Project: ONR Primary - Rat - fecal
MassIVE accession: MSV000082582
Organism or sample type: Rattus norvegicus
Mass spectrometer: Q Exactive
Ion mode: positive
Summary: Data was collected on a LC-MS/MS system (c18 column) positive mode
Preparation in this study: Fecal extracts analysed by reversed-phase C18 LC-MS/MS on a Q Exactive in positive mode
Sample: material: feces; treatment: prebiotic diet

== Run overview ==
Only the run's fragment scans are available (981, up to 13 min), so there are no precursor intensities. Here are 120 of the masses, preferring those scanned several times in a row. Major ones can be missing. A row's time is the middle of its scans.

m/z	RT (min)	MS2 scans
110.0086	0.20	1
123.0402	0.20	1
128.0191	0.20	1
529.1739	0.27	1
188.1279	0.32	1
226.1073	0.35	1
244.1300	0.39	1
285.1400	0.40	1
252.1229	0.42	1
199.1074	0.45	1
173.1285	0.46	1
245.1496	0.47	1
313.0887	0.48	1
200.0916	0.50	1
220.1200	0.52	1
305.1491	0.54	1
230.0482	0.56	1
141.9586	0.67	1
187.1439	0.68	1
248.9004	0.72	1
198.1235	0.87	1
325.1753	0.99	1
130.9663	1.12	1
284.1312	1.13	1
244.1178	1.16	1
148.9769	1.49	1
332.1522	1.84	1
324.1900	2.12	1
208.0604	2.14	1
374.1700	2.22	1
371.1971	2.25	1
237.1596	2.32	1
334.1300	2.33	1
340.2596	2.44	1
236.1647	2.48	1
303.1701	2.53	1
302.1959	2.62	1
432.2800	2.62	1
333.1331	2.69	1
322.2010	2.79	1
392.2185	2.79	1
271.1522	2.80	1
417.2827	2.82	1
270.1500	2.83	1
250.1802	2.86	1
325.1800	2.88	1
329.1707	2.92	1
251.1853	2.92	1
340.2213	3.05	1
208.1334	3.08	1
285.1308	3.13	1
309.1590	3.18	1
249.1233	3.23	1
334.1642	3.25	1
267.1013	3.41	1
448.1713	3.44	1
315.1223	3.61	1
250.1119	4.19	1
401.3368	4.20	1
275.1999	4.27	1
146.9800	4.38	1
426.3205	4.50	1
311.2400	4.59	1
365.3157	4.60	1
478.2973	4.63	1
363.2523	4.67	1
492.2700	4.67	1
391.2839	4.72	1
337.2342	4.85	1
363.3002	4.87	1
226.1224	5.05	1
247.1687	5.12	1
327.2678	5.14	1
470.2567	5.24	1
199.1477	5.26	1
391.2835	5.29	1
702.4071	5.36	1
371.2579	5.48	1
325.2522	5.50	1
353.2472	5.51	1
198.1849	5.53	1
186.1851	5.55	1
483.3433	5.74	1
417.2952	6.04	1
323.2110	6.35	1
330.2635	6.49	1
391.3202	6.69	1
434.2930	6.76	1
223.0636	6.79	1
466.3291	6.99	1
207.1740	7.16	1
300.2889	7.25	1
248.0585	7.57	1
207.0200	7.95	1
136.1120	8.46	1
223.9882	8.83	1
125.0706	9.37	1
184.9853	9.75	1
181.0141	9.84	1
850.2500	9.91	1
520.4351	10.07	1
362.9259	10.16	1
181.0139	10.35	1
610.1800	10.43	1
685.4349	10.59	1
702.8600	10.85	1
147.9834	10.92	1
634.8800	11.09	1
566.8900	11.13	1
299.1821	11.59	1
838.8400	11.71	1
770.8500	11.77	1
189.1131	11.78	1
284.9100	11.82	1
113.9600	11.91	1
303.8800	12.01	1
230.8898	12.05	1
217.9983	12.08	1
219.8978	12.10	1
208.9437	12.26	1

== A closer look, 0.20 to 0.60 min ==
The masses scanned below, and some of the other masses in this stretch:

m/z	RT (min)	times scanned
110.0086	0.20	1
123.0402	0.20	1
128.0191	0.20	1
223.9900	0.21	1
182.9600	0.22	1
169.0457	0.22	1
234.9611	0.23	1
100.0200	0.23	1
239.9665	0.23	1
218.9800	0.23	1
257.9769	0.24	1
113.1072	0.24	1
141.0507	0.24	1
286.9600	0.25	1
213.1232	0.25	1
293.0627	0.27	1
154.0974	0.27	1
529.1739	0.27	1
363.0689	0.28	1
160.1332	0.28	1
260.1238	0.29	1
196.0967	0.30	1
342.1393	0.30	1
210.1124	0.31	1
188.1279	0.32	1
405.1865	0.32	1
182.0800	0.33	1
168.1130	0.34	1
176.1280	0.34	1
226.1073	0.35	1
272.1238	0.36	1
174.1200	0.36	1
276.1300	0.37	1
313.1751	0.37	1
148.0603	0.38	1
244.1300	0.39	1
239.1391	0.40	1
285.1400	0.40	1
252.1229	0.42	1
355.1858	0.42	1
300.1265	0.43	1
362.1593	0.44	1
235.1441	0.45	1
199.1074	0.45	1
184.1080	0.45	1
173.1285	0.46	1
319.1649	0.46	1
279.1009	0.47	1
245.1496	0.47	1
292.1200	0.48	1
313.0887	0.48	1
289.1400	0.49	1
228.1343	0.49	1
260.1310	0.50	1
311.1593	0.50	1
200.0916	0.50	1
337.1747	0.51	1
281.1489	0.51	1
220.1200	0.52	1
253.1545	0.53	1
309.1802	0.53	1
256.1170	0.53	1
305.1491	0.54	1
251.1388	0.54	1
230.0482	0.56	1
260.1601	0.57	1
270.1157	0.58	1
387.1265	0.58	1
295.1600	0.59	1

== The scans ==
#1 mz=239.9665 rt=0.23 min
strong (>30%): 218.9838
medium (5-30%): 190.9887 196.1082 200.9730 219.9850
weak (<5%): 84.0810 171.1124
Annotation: Likely inorganic or metal-containing ion.

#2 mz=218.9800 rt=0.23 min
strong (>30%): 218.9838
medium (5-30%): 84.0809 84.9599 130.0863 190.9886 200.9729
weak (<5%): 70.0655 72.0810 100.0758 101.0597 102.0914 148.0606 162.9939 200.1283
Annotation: Likely inorganic or metal-containing ion. This scan alone may not settle the call.

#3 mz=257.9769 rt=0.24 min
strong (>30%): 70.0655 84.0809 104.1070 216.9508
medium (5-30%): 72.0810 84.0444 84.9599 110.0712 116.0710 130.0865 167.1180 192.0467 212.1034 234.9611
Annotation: Likely inorganic or metal-containing ion. This scan alone may not settle the call.

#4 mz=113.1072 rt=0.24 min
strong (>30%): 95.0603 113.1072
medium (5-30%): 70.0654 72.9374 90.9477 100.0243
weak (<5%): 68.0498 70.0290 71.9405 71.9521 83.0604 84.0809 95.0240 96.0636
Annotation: Ion C6H13N2+, likely [M+H]+ of C6H12N2; structure open.

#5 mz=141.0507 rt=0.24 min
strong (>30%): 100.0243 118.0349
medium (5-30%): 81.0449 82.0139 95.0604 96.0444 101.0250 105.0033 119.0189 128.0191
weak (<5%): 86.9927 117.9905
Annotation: Reads as magnesium adduct ion (MgC4H9N2O2+).

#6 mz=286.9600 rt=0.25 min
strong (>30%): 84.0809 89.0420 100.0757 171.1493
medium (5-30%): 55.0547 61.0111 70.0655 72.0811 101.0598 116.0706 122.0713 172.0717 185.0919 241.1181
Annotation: Fragments with one fitting formula: 84.0809 C5H10N+, 72.0811 C4H10N+, 70.0655 C4H8N+, 55.0547 C4H7+. No formula scored well. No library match.

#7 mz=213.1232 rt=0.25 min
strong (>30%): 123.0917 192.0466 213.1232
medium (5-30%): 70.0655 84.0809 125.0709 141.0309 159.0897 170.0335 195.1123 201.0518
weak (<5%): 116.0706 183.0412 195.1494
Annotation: Ion C10H17N2O3+, likely [M+H]+ of C10H16N2O3; structure open.
Annotated peaks:
213.1232: C10H17N2O3+ (precursor)
195.1123: C10H15N2O2+ (H2O lost)
125.0709: C6H9N2O+ (C4H8O2 lost)
123.0917: C7H11N2+ (C3H6O3 lost)
116.0706: C5H10NO2+ (C5H7NO lost)
84.0809: C5H10N+
70.0655: C4H8N+

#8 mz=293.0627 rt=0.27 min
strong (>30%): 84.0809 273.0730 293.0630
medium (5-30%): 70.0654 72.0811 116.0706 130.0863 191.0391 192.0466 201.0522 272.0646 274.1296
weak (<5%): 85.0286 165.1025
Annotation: Fragments with one fitting formula: 116.0706 C5H10NO2+, 85.0286 C4H5O2+, 84.0809 C5H10N+, 72.0811 C4H10N+, 70.0654 C4H8N+. No formula scored well. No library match.

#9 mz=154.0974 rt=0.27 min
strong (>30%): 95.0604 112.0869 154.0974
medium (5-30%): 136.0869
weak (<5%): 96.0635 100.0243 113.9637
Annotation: [M+H]+ of C7H11N3O, probably N-Acetylhistamine, CC(=O)NCCc1c[nH]cn1.
Annotated peaks:
154.0974: C7H12N3O+ (precursor)
136.0869: C7H10N3+ (H2O lost)
112.0869: C5H10N3+ (C2H2O lost)
95.0604: C5H7N2+ (*CCc1c[nH]cn1)
Candidates for C7H11N3O [M+H]+, with the chance of each:
N-Acetylhistamine, CC(=O)NCCc1c[nH]cn1 0.88
not listed 0.12

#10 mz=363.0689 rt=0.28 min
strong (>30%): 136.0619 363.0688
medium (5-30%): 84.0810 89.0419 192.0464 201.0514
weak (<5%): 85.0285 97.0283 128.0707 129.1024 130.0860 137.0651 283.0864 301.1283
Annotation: Fragments with one fitting formula: 85.0285 C4H5O2+, 84.0810 C5H10N+. No formula scored well. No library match.

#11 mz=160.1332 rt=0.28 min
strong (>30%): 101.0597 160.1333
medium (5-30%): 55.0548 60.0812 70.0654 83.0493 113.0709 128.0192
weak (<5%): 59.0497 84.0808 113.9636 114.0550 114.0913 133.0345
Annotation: Ion formula C8H18NO2+; adduct and structure open.
Annotated peaks:
160.1333: C8H18NO2+ (precursor)
114.0913: C6H12NO+ (C2H6O lost)
101.0597: C5H9O2+ (C3H9N lost)
83.0493: C5H7O+
70.0654: C4H8N+ (C4H10O2 lost)
60.0812: C3H10N+
55.0548: C4H7+

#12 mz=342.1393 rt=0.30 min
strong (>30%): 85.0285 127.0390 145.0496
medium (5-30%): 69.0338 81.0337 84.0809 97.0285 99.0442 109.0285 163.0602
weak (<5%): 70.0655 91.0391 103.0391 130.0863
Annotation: Ion C12H24NO10+, likely [M+NH4]+ of C12H20O10; structure open.
Annotated peaks:
163.0602: C6H11O5+
145.0496: C6H9O4+
127.0390: C6H7O3+
109.0285: C6H5O2+
103.0391: C4H7O3+
99.0442: C5H7O2+
97.0285: C5H5O2+
85.0285: C4H5O2+
81.0337: C5H5O+
69.0338: C4H5O+
Candidates for C12H20O10 [M+NH4]+, with the chance of each:
bis-fructose 2',1:2,1'-dianhydride, OCC1OC2(COC3(CO2)OC(CO)C(O)C3O)C(O)C1O 0.11
OCC1OC(O)C(O)C(O)C1OC1OC2COC(C2O)C1O 0.10
OCC1OC2OCC3(OCC(O)C(O)C3O)OC2C(O)C1O 0.10
OCC1OC2OC3C(OC(CO)C(O)C3O)OC2C(O)C1O 0.10
OCC1OC2OCC3(OC(CO)C(O)C3O)OC2C(O)C1O 0.09
not listed 0.50

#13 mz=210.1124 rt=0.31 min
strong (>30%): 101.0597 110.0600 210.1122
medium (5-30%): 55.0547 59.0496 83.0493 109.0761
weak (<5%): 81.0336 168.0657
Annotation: Ion formula C11H16NO3+; adduct and structure open.
Annotated peaks:
210.1122: C11H16NO3+ (precursor)
110.0600: C6H8NO+
101.0597: C5H9O2+
83.0493: C5H7O+
59.0496: C3H7O+
55.0547: C4H7+
Candidates for C11H15NO3 [M+H]+, with the chance of each:
5-(4-methyl-2-oxo-1-pyridinyl)pentanoic acid, Cc1ccn(CCCCC(=O)O)c(=O)c1 0.06
5-(3-methyl-2-oxo-1-pyridinyl)pentanoic acid, Cc1cccn(CCCCC(=O)O)c1=O 0.04
not listed 0.90

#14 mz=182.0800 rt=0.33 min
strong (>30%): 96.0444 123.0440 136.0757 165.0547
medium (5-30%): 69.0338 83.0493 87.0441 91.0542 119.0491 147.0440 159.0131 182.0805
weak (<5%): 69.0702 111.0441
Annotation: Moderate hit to Tyrosine, NC(Cc1ccc(O)cc1)C(=O)O; C9H11NO3 as [M+H]+. The formula is firmer than the structure.
Annotated peaks:
182.0805: C9H12NO3+ (precursor)
165.0547: C9H9O3+ (NH3 lost)
147.0440: C9H7O2+ (H2O + NH3 lost)
136.0757: C8H10NO+ (CH2O2 lost)
123.0440: C7H7O2+ (C2H5NO lost)
119.0491: C8H7O+ (CH5NO2 lost)
91.0542: C7H7+ (C2H5NO3 lost)

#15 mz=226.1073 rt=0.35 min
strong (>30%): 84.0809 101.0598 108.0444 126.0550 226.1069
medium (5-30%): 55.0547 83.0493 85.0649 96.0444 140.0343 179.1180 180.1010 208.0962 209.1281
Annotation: Ion C11H16NO4+, likely [M+H]+ of C11H15NO4; structure open.
Annotated peaks:
226.1069: C11H16NO4+ (precursor)
208.0962: C11H14NO3+ (H2O lost)
180.1010: C10H14NO2+ (CH2O2 lost)
140.0343: C6H6NO3+ (C5H10O lost)
126.0550: C6H8NO2+
108.0444: C6H6NO+
101.0598: C5H9O2+
96.0444: C5H6NO+
85.0649: C5H9O+
84.0809: C5H10N+
83.0493: C5H7O+
55.0547: C4H7+
Candidates for C11H15NO4 [M+H]+, with the chance of each:
5-(3-hydroxy-2-methyl-4-oxo-1-pyridinyl)pentanoic acid, Cc1c(O)c(=O)ccn1CCCCC(=O)O 0.23
not listed 0.77

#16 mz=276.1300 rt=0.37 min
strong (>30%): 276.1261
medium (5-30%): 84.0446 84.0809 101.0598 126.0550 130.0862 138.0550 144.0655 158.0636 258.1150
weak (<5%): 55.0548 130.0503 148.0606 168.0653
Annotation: Fragments with one fitting formula: 144.0655 C6H10NO3+, 84.0809 C5H10N+, 55.0548 C4H7+. No formula scored well. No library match.

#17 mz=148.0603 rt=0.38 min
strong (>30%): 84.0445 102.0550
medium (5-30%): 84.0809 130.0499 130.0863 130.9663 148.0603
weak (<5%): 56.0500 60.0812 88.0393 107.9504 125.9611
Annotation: Putatively glutamic acid (C5H9NO4, [M+H]+): NC(CCC(=O)O)C(=O)O.
Annotated peaks:
148.0603: C5H10NO4+ (precursor)
130.0499: C5H8NO3+ (H2O lost)
102.0550: C4H8NO2+ (CH2O2 lost)
84.0445: C4H6NO+ (CH2O2 + H2O lost)
56.0500: C3H6N+ (C2H4O4 lost)

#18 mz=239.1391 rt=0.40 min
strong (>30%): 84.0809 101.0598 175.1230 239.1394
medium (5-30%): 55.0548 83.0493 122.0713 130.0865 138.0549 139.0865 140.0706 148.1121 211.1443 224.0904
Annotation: Ion formula C12H19N2O3+; adduct and structure open.
Annotated peaks:
239.1394: C12H19N2O3+ (precursor)
211.1443: C11H19N2O2+ (CO lost)
175.1230: C11H15N2+ (CH2O2 + H2O lost)
148.1121: C10H14N+ (C2H5NO3 lost)
140.0706: C7H10NO2+ (C5H9NO lost)
139.0865: C7H11N2O+
138.0549: C7H8NO2+
130.0865: C6H12NO2+
101.0598: C5H9O2+
84.0809: C5H10N+
83.0493: C5H7O+
55.0548: C4H7+
Candidates for C12H18N2O3 [M+H]+, with the chance of each:
6-amino-2-(4-hydroxyanilino)hexanoic acid, NCCCCC(Nc1ccc(O)cc1)C(=O)O 0.05
NC(CCCCNc1ccc(O)cc1)C(=O)O (in silico) 0.04
NC(CCCCNC(=O)C1C=CC=C1)C(=O)O (in silico) 0.03
not listed 0.88

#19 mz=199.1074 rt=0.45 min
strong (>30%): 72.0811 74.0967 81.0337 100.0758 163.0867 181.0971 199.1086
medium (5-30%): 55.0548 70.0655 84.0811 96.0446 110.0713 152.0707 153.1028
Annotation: Ion formula C9H15N2O3+; adduct and structure open. This scan alone may not settle the call.
Annotated peaks:
199.1086: C9H15N2O3+ (precursor)
181.0971: C9H13N2O2+ (H2O lost)
163.0867: C9H11N2O+ (2 H2O lost)
153.1028: C8H13N2O+ (CH2O2 lost)
152.0707: C8H10NO2+ (CH5NO lost)
100.0758: C5H10NO+ (C4H5NO2 lost)
96.0446: C5H6NO+
84.0811: C5H10N+
81.0337: C5H5O+
74.0967: C4H12N+
72.0811: C4H10N+
70.0655: C4H8N+
55.0548: C4H7+

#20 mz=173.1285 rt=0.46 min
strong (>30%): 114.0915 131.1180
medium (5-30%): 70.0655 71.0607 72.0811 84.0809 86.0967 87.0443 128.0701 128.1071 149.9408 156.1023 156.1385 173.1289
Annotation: Ion formula C8H17N2O2+; adduct and structure open.
Annotated peaks:
173.1289: C8H17N2O2+ (precursor)
156.1023: C8H14NO2+ (NH3 lost)
131.1180: C6H15N2O+ (C2H2O lost)
128.1071: C7H14NO+ (CH3NO lost)
128.0701: C6H10NO2+ (C2H7N lost)
114.0915: C6H12NO+ (C2H5NO lost)
87.0443: C4H7O2+ (C4H10N2 lost)
86.0967: C5H12N+ (C3H5NO2 lost)
84.0809: C5H10N+ (C3H7NO2 lost)
72.0811: C4H10N+
71.0607: C3H7N2+
70.0655: C4H8N+

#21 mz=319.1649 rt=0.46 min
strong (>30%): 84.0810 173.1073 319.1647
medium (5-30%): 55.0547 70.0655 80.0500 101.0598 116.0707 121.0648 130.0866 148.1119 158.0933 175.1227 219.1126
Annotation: Ion formula probably C17H23N2O4+.
Annotated peaks:
319.1647: C17H23N2O4+ (precursor)
219.1126: C12H15N2O2+
175.1227: C11H15N2+
173.1073: C11H13N2+
148.1119: C10H14N+
130.0866: C6H12NO2+
121.0648: C8H9O+
116.0707: C5H10NO2+
101.0598: C5H9O2+
84.0810: C5H10N+
80.0500: C5H6N+
70.0655: C4H8N+
55.0547: C4H7+

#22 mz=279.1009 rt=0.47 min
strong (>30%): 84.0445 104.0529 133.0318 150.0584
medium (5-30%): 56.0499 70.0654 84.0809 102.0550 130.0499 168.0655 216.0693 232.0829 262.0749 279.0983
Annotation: [M+H]+, C10H18N2O5S, CSCCC(N=C(O)CCC(N)C(=O)O)C(=O)O, gamma-Glutamylmethionine [level 2] Isomers are not excluded.
Annotated peaks:
279.0983: C10H19N2O5S+ (precursor)
262.0749: C10H16NO5S+ (NH3 lost)
216.0693: C9H14NO3S+ (CH5NO2 lost)
168.0655: C8H10NO3+
150.0584: C5H12NO2S+
133.0318: C5H9O2S+ (*C(CCSC)C(=O)O)
130.0499: C5H8NO3+
104.0529: C4H10NS+
102.0550: C4H8NO2+ (*CCC(N)C(=O)O)
84.0445: C4H6NO+
56.0499: C3H6N+

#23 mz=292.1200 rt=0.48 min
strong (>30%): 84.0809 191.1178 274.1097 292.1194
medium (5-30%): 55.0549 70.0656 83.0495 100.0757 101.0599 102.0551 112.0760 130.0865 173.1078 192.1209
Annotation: Mass differences fit H2O to 274.1097. Fragments with one fitting formula: 102.0551 C4H8NO2+, 84.0809 C5H10N+, 83.0495 C5H7O+, 70.0656 C4H8N+, 55.0549 C4H7+. Tentative formulas, best first: C14H19N3O2P+, score 0.64. The first would be C14H18N3O2P as [M+H]+. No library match.

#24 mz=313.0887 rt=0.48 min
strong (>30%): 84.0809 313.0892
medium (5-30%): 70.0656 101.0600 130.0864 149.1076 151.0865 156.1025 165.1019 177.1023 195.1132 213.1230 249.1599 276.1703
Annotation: Fragments with one fitting formula: 101.0600 C5H9O2+, 84.0809 C5H10N+, 70.0656 C4H8N+. No formula scored well. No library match.

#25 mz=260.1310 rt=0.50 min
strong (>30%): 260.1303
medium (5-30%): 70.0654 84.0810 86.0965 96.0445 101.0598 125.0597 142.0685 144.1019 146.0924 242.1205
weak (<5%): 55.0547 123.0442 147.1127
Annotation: Ion C12H22NO3S+, likely [M+H]+ of C12H21NO3S; structure open.
Annotated peaks:
260.1303: C12H22NO3S+ (precursor)
242.1205: C12H20NO2S+ (H2O lost)
144.1019: C7H14NO2+
142.0685: C7H12NS+
125.0597: C7H9O2+
123.0442: C7H7O2+
101.0598: C5H9O2+
96.0445: C5H6NO+
86.0965: C5H12N+
84.0810: C5H10N+
70.0654: C4H8N+
55.0547: C4H7+

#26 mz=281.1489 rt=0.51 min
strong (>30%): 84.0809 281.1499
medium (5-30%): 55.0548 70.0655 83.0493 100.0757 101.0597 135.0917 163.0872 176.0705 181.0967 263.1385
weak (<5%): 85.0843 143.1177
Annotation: Ion C14H21N2O4+, likely [M+H]+ of C14H20N2O4; structure open.
Annotated peaks:
281.1499: C14H21N2O4+ (precursor)
263.1385: C14H19N2O3+ (H2O lost)
181.0967: C9H13N2O2+
176.0705: C10H10NO2+
163.0872: C9H11N2O+
143.1177: C7H15N2O+
135.0917: C8H11N2+
101.0597: C5H9O2+
100.0757: C5H10NO+
84.0809: C5H10N+
83.0493: C5H7O+
70.0655: C4H8N+
55.0548: C4H7+
Candidates for C14H20N2O4 [M+H]+, with the chance of each:
2-(5-aminopentanoylamino)-3-(4-hydroxyphenyl)propanoic acid, NCCCCC(=O)NC(Cc1ccc(O)cc1)C(=O)O 0.31
Val-Tyr, CC(C)C(N)C(=O)NC(Cc1ccc(O)cc1)C(=O)O 0.08
not listed 0.61

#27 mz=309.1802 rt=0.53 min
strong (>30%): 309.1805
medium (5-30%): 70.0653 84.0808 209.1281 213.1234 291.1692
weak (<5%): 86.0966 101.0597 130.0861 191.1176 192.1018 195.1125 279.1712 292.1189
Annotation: Ion formula C16H25N2O4+; adduct and structure open.
Annotated peaks:
309.1805: C16H25N2O4+ (precursor)
291.1692: C16H23N2O3+ (H2O lost)
279.1712: C15H23N2O3+ (CH2O lost)
213.1234: C10H17N2O3+ (C6H8O lost)
209.1281: C11H17N2O2+
195.1125: C10H15N2O2+
192.1018: C11H14NO2+
191.1176: C11H15N2O+
130.0861: C6H12NO2+
101.0597: C5H9O2+
86.0966: C5H12N+
84.0808: C5H10N+
70.0653: C4H8N+

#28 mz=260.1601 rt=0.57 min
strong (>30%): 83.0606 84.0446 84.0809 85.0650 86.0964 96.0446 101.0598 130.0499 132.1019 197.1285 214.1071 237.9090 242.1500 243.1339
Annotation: Ion C11H22N3O4+, likely [M+H]+ of C11H21N3O4; structure open. Likely class: Carboxylic acids and derivatives.
Annotated peaks:
243.1339: C11H19N2O4+ (NH3 lost)
242.1500: C11H20N3O3+ (H2O lost)
214.1071: C10H16NO4+ (CH6N2 lost)
197.1285: C10H17N2O2+ (CH5NO2 lost)
132.1019: C6H14NO2+
130.0499: C5H8NO3+
101.0598: C5H9O2+
96.0446: C5H6NO+
86.0964: C5H12N+
85.0650: C5H9O+
84.0809: C5H10N+
84.0446: C4H6NO+
83.0606: C4H7N2+
Candidates for C11H21N3O4 [M+H]+, with the chance of each:
Gln-Ile, CCC(C)C(NC(=O)C(N)CCC(N)=O)C(=O)O 0.07
Gln-Leu, CC(C)CC(NC(=O)C(N)CCC(N)=O)C(=O)O 0.06
not listed 0.87

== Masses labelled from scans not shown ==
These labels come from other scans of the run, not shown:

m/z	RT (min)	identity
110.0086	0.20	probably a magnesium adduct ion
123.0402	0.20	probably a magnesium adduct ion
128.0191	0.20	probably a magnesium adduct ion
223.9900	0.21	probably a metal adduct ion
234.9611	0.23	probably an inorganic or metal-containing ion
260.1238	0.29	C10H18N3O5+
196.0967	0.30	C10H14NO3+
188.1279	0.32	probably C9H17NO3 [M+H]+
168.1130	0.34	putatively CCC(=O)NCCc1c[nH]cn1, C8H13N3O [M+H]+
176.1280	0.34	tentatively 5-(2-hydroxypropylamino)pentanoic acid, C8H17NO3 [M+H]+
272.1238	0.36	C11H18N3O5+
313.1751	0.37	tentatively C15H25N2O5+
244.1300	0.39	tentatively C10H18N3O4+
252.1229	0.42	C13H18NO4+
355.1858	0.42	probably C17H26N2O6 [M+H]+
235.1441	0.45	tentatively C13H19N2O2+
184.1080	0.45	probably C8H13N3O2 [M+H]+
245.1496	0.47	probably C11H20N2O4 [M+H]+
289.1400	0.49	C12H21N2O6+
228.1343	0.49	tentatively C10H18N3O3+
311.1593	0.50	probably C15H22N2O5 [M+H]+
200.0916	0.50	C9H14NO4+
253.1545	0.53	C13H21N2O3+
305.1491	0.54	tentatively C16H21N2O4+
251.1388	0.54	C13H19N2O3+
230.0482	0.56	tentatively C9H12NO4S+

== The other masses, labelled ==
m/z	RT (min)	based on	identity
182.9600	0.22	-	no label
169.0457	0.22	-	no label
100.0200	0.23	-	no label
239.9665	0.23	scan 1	probably an inorganic or metal-containing ion
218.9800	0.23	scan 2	probably an inorganic or metal-containing ion
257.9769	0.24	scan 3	probably an inorganic or metal-containing ion
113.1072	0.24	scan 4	probably C6H12N2 [M+H]+
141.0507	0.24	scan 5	probably a magnesium adduct ion
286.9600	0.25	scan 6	no label
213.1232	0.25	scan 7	probably C10H16N2O3 [M+H]+
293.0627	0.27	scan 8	no label
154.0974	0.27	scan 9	likely N-Acetylhistamine, C7H11N3O [M+H]+
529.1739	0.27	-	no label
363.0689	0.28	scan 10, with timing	probably [M+K]+ of the molecule that gives 342.1393 (C12H20O10)
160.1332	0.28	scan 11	C8H18NO2+
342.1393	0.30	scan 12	probably C12H20O10 [M+NH4]+
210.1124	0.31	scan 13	C11H16NO3+
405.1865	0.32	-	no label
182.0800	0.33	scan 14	tentatively Tyrosine or an isomer, C9H11NO3 [M+H]+
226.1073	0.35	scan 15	probably C11H15NO4 [M+H]+
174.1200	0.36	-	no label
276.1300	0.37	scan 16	no label
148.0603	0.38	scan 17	putatively glutamic acid, C5H9NO4 [M+H]+
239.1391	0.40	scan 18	C12H19N2O3+
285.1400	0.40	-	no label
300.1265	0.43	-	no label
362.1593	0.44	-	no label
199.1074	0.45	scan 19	probably C9H15N2O3+
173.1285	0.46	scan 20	C8H17N2O2+
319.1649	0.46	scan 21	tentatively C17H23N2O4+
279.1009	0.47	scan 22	putatively gamma-Glutamylmethionine, C10H18N2O5S [M+H]+
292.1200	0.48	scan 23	no label
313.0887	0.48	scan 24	no label
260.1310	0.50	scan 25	probably C12H21NO3S [M+H]+
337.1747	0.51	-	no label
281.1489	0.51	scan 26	probably C14H20N2O4 [M+H]+
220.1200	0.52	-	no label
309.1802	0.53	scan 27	C16H25N2O4+
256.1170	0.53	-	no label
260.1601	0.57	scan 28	probably C11H21N3O4 [M+H]+
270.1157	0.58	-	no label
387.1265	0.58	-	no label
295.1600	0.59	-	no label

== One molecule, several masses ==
- At 0.30 min, 2 masses probably come from one molecule, C12H20O10: 342.1393 [M+NH4]+ and 363.0689 [M+K]+.